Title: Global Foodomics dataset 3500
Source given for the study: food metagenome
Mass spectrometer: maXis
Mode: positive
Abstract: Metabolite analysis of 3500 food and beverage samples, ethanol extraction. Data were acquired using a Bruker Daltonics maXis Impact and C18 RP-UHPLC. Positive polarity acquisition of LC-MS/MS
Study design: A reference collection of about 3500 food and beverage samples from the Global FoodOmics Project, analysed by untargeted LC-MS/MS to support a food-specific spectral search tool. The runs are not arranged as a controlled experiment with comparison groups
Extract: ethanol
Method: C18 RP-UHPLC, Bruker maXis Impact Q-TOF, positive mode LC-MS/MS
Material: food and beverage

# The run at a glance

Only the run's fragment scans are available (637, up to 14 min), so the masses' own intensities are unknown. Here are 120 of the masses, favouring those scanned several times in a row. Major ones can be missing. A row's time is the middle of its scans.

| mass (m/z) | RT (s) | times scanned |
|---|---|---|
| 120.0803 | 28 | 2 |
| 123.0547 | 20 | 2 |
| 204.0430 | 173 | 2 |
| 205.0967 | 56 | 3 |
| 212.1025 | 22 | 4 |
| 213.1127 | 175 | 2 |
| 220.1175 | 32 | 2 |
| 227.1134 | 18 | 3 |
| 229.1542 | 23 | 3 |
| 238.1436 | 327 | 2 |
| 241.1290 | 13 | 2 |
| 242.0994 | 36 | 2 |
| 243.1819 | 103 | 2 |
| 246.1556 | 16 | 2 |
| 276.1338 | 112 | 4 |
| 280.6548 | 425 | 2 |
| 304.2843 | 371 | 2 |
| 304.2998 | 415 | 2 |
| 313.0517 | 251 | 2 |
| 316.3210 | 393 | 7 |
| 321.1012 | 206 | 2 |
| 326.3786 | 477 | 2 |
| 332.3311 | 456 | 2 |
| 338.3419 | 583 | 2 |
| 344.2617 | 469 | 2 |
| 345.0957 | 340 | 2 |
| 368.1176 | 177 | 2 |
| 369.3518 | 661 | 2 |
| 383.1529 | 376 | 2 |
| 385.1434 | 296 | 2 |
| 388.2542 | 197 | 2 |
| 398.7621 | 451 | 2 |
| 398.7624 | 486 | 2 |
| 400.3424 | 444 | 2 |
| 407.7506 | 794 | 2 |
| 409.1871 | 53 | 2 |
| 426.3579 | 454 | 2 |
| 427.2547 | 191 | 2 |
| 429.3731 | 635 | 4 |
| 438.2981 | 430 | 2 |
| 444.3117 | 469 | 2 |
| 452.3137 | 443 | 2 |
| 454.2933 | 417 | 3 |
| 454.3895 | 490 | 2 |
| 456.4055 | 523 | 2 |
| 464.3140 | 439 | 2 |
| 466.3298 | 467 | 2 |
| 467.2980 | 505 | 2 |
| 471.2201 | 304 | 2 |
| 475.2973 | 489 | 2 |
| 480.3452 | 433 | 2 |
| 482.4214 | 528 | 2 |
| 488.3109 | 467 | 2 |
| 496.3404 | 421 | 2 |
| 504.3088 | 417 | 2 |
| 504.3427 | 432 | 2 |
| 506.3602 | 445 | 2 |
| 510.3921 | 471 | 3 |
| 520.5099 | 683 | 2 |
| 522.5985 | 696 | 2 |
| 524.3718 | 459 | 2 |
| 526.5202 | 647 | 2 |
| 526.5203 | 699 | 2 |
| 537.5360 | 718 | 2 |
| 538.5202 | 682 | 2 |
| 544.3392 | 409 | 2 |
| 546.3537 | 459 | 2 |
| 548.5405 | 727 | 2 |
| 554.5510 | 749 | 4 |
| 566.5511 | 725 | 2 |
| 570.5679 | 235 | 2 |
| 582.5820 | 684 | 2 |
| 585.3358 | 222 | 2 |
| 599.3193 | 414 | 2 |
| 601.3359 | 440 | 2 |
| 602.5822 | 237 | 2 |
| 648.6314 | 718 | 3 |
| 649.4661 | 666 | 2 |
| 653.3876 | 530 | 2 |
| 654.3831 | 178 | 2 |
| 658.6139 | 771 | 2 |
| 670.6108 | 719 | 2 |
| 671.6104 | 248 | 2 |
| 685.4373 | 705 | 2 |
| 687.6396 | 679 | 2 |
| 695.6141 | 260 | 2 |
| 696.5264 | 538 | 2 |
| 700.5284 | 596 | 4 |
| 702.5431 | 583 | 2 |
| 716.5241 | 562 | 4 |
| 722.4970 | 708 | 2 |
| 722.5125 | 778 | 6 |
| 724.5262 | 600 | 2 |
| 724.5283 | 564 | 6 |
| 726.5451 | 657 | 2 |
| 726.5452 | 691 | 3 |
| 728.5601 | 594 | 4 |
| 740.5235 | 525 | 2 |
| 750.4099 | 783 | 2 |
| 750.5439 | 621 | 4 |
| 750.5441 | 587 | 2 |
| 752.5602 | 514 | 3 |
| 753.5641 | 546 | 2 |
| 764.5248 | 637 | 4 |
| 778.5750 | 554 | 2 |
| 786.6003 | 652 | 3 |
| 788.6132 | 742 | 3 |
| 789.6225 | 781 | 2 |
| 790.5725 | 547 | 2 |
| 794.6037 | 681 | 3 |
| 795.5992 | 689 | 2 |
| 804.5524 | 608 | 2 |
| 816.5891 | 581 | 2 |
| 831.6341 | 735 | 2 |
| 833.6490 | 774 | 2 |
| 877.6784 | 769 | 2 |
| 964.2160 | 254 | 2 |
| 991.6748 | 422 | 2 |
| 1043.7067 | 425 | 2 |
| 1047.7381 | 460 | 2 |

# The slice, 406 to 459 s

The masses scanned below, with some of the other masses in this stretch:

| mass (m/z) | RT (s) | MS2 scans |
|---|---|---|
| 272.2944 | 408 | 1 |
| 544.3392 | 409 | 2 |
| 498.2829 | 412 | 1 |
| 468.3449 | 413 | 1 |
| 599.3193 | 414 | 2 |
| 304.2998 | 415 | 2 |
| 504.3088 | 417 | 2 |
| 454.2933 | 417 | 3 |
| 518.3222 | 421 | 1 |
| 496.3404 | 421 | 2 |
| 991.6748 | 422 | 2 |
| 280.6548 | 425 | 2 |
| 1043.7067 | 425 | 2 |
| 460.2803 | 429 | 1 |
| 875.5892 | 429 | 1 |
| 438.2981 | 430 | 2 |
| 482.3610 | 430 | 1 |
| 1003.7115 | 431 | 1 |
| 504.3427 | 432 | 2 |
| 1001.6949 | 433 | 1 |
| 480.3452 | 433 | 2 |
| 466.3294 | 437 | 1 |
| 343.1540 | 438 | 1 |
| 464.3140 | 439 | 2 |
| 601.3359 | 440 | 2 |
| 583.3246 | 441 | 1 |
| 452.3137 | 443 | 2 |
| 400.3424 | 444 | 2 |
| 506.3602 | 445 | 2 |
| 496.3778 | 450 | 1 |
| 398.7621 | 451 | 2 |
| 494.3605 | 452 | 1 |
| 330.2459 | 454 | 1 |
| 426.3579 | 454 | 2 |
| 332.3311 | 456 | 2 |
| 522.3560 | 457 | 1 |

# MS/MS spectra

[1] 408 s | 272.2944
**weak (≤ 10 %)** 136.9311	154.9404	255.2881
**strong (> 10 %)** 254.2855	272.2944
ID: Tentative composition C17H38NO+.

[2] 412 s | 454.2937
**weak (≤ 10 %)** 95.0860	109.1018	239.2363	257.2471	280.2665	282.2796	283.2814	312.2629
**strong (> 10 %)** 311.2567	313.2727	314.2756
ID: [M+H]+ of LPE 16:0, C21H44NO7P (rule-based lipid annotation).
Fragment ions: m/z 239.2363 C16H31O+; m/z 257.2471 C16H33O2+; m/z 282.2796 C18H36NO+; m/z 311.2567 C19H35O3+; m/z 313.2727 C19H37O3+

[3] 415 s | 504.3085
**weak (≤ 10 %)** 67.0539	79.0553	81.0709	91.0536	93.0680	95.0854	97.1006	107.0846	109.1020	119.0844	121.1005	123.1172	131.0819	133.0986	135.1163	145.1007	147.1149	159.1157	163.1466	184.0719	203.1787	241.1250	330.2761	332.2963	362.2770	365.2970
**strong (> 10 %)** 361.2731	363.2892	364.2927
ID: Ion formula C25H47NO7P+; adduct and structure open. Likely class: Glycerophospholipids.
Fragment ions: m/z 95.0854 C7H11+; m/z 107.0846 C8H11+; m/z 135.1163 C10H15+; m/z 361.2731 C23H37O3+; m/z 363.2892 C23H39O3+

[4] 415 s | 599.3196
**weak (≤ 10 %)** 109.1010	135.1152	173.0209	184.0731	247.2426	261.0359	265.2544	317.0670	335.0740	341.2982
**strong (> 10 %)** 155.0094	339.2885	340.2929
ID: Likely formula C27H51O12P ([M+H]+, ion C27H52O12P+). Likely class: Glycerophospholipids.
Fragment ions: m/z 155.0094 C3H8O5P+; m/z 339.2885 C21H39O3+

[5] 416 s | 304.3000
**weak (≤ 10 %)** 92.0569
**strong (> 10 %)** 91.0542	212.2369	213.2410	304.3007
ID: Benzododecinium, CCCCCCCCCCCC[N+](C)(C)Cc1ccccc1 or a close isomer (C21H38N, [M]+). Likely class: Benzene and substituted derivatives.
Fragment ions: m/z 91.0542 C7H7+; m/z 212.2369 C14H30N+ (C7H8 lost); m/z 304.3007 C21H38N+ precursor

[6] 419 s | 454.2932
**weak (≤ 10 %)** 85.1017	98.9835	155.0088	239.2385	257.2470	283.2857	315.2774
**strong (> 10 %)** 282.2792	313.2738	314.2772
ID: Lipid: LPE 16:0 (C21H44NO7P, [M+H]+).
Fragment ions: m/z 282.2792 C18H36NO+; m/z 313.2738 C19H37O3+

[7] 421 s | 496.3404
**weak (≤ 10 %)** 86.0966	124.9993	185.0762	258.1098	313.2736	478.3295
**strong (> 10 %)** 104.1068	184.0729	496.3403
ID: Level 3: LPC 16:0 | C24H50NO7P | [M+H]+.
Fragment ions: m/z 86.0966 C5H12N+; m/z 104.1068 C5H14NO+; m/z 124.9993 C2H6O4P+; m/z 313.2736 C19H37O3+; m/z 478.3295 C24H49NO6P+ (H2O lost); m/z 496.3403 C24H51NO7P+ precursor

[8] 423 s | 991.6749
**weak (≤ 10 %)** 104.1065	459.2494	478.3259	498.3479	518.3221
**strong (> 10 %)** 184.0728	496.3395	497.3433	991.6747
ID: Comes out with scan 7, and the two masses fit one molecule, C24H50NO7P, as [M+H]+ there and [2M+H]+ here. The ion is then C48H101N2O14P2+.
Fragment ions: m/z 104.1065 C5H14NO+; m/z 991.6747 C48H101N2O14P2+ precursor

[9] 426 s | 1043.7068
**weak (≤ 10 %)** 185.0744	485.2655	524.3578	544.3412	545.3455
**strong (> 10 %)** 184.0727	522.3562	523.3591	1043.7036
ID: Ion formula C52H105N2O14P2+; adduct and structure open. Likely class: Glycerophospholipids.

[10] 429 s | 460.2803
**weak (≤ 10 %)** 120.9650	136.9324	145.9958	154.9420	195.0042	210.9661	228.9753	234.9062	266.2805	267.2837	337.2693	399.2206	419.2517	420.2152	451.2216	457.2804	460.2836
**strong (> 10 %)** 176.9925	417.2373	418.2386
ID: Lipid LPE O-16:1 (C21H44NO6P, [M+Na]+); chains and positions are not fixed. This ion alone may not settle the call.
Fragment ions: m/z 176.9925 C3H7NaO5P+; m/z 337.2693 C19H38NaO3+; m/z 417.2373 C19H39NaO6P+ (C2H5N lost); m/z 419.2517 C19H41NaO6P+ (C2H3N lost); m/z 460.2836 C21H44NNaO6P+ precursor

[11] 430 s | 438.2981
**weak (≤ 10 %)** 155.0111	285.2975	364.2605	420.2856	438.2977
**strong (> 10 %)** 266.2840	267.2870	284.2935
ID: Comes out with scan 10, and together they fit one molecule, C21H44NO6P, as [M+Na]+ there and [M+H]+ here. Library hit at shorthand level: LPE O-16:1 | C21H44NO6P | [M+H]+. Belongs to ether lysophosphatidylethanolamine.
Fragment ions: m/z 266.2840 C18H36N+; m/z 284.2935 C18H38NO+; m/z 364.2605 C18H39NO4P+ (C3H6O2 lost); m/z 420.2856 C21H43NO5P+ (H2O lost); m/z 438.2977 C21H45NO6P+ precursor

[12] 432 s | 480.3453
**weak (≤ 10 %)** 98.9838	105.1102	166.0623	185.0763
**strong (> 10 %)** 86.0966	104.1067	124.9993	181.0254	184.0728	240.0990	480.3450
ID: Ion formula C24H51NO6P+; adduct and structure open. Likely class: Glycerophospholipids.
Fragment ions: m/z 86.0966 C5H12N+; m/z 104.1067 C5H14NO+; m/z 124.9993 C2H6O4P+; m/z 166.0623 C5H13NO3P+; m/z 181.0254 C5H10O5P+; m/z 240.0990 C8H19NO5P+; m/z 480.3450 C24H51NO6P+ precursor

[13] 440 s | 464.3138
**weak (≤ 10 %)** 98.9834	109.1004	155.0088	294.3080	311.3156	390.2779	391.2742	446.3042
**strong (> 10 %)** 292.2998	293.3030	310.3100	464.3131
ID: Likely formula C23H46NO6P ([M+H]+, ion C23H47NO6P+). Likely class: Glycerophospholipids.
Structure candidates for C23H46NO6P [M+H]+, most likely first: CCCCCC=CCC=CCCCCCCCCNCCOP(=O)(O)OCC(O)CO (in silico) 0.14; not listed 0.86
Fragment ions: m/z 292.2998 C20H38N+; m/z 310.3100 C20H40NO+; m/z 390.2779 C20H41NO4P+ (C3H6O2 lost); m/z 446.3042 C23H45NO5P+ (H2O lost); m/z 464.3131 C23H47NO6P+ precursor

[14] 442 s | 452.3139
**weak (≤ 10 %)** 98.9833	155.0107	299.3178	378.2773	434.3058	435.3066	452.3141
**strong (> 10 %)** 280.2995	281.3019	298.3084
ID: Lipid LPE O-17:1 (C22H46NO6P, [M+H]+); chains and positions are not fixed.
Fragment ions: m/z 280.2995 C19H38N+; m/z 298.3084 C19H40NO+; m/z 378.2773 C19H41NO4P+ (C3H6O2 lost); m/z 452.3141 C22H47NO6P+ precursor

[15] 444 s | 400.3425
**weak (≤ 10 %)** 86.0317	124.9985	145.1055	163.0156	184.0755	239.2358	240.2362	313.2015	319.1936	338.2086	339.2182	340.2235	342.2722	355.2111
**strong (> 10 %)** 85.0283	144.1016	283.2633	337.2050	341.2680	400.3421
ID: Fragments are those of a acylcarnitine. Mass fits CAR 16:0, C23H45NO4, as [M+H]+. The spectrum gives chain length, not branching or attachment site.
Fragment ions: m/z 85.0283 C4H5O2+; m/z 144.1016 C7H14NO2+; m/z 239.2358 C16H31O+; m/z 283.2633 C18H35O2+; m/z 341.2680 C20H37O4+ (C3H9N lost); m/z 400.3421 C23H46NO4+ precursor

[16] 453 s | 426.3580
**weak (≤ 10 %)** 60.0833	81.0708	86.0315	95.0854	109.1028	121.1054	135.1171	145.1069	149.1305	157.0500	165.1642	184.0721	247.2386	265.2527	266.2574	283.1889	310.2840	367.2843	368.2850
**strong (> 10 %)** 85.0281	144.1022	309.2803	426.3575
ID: Fragments are those of a acylcarnitine. Mass fits CAR 18:1, C25H47NO4, as [M+H]+.
Fragment ions: m/z 85.0281 C4H5O2+; m/z 95.0854 C7H11+; m/z 135.1171 C10H15+; m/z 144.1022 C7H14NO2+; m/z 157.0500 C7H9O4+; m/z 165.1642 C12H21+; m/z 265.2527 C18H33O+; m/z 283.1889 C16H27O4+; m/z 367.2843 C22H39O4+ (C3H9N lost); m/z 426.3575 C25H48NO4+ precursor

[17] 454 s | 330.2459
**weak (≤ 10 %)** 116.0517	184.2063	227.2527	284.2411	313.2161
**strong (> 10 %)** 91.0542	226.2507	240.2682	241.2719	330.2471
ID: Small ions: 91.0542 C7H7+. Candidate ion formulas, none certain: C18H36NO2S+ 0.46.

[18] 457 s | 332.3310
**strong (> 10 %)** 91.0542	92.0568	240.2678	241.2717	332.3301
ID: Benzyl-dimethyl-tetradecylammonium, CCCCCCCCCCCCCC[N+](C)(C)Cc1ccccc1 or a close isomer (C23H42N, [M]+). Likely class: Benzene and substituted derivatives.
Fragment ions: m/z 91.0542 C7H7+; m/z 240.2678 C16H34N+ (C7H8 lost); m/z 332.3301 C23H42N+ precursor

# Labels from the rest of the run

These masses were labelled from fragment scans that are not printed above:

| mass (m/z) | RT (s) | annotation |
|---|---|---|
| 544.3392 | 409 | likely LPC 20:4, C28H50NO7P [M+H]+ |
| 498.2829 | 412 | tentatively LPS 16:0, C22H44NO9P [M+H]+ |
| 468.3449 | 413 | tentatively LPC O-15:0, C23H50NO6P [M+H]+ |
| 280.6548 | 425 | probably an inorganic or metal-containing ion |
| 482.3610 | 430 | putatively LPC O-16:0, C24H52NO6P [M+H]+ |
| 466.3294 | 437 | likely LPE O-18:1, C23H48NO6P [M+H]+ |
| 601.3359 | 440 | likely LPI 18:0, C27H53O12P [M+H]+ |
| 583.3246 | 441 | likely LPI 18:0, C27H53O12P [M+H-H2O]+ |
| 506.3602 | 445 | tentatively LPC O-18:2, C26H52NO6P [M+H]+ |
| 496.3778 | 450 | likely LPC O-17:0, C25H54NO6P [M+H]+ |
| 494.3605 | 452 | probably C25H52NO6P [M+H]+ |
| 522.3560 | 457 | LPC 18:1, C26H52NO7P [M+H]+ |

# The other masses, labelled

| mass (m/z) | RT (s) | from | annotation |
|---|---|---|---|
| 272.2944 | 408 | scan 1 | tentatively C17H38NO+ |
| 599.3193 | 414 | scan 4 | probably C27H51O12P [M+H]+ |
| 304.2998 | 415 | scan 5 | Benzododecinium or an isomer, C21H38N [M]+, usually a lab contaminant |
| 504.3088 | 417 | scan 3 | C25H47NO7P+ |
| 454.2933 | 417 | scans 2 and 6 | LPE 16:0, C21H44NO7P [M+H]+ |
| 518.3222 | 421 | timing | probably [M+Na]+ of the molecule that gives 496.3404 (LPC 16:0) |
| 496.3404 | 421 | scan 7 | LPC 16:0, C24H50NO7P [M+H]+ |
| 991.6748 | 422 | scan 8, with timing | probably [2M+H]+ of the molecule that gives 496.3404 (LPC 16:0) |
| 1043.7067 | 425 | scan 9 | C52H105N2O14P2+ |
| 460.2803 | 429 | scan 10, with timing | probably [M+Na]+ of the molecule that gives 438.2981 (putatively LPE O-16:1) |
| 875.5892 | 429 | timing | probably [2M+H]+ of the molecule that gives 438.2981 (putatively LPE O-16:1) |
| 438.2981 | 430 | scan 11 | putatively LPE O-16:1, C21H44NO6P [M+H]+ |
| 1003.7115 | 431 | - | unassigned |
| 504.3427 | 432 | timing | probably [M+Na]+ of the molecule that gives 482.3610 (putatively LPC O-16:0) |
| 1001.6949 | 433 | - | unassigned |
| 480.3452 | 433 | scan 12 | C24H51NO6P+ |
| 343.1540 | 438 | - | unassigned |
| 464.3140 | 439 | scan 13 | probably C23H46NO6P [M+H]+ |
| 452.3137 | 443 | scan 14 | LPE O-17:1, C22H46NO6P [M+H]+ |
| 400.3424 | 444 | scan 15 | CAR 16:0, C23H45NO4 [M+H]+ |
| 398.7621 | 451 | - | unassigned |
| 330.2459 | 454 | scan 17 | unassigned |
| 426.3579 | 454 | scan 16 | CAR 18:1, C25H47NO4 [M+H]+ |
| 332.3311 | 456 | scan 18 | Benzyl-dimethyl-tetradecylammonium or an isomer, C23H42N [M]+, usually a lab contaminant |

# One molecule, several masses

- At 421 s, 3 masses probably come from one molecule, LPC 16:0 (C24H50NO7P): 496.3404 [M+H]+, 518.3222 [M+Na]+ and 991.6748 [2M+H]+.
- At 430 s, 3 masses probably come from one molecule, putatively LPE O-16:1 (C21H44NO6P): 438.2981 [M+H]+, 460.2803 [M+Na]+ and 875.5892 [2M+H]+.
- At 430 s, 2 masses probably come from one molecule, putatively LPC O-16:0 (C24H52NO6P): 482.3610 [M+H]+ and 504.3427 [M+Na]+.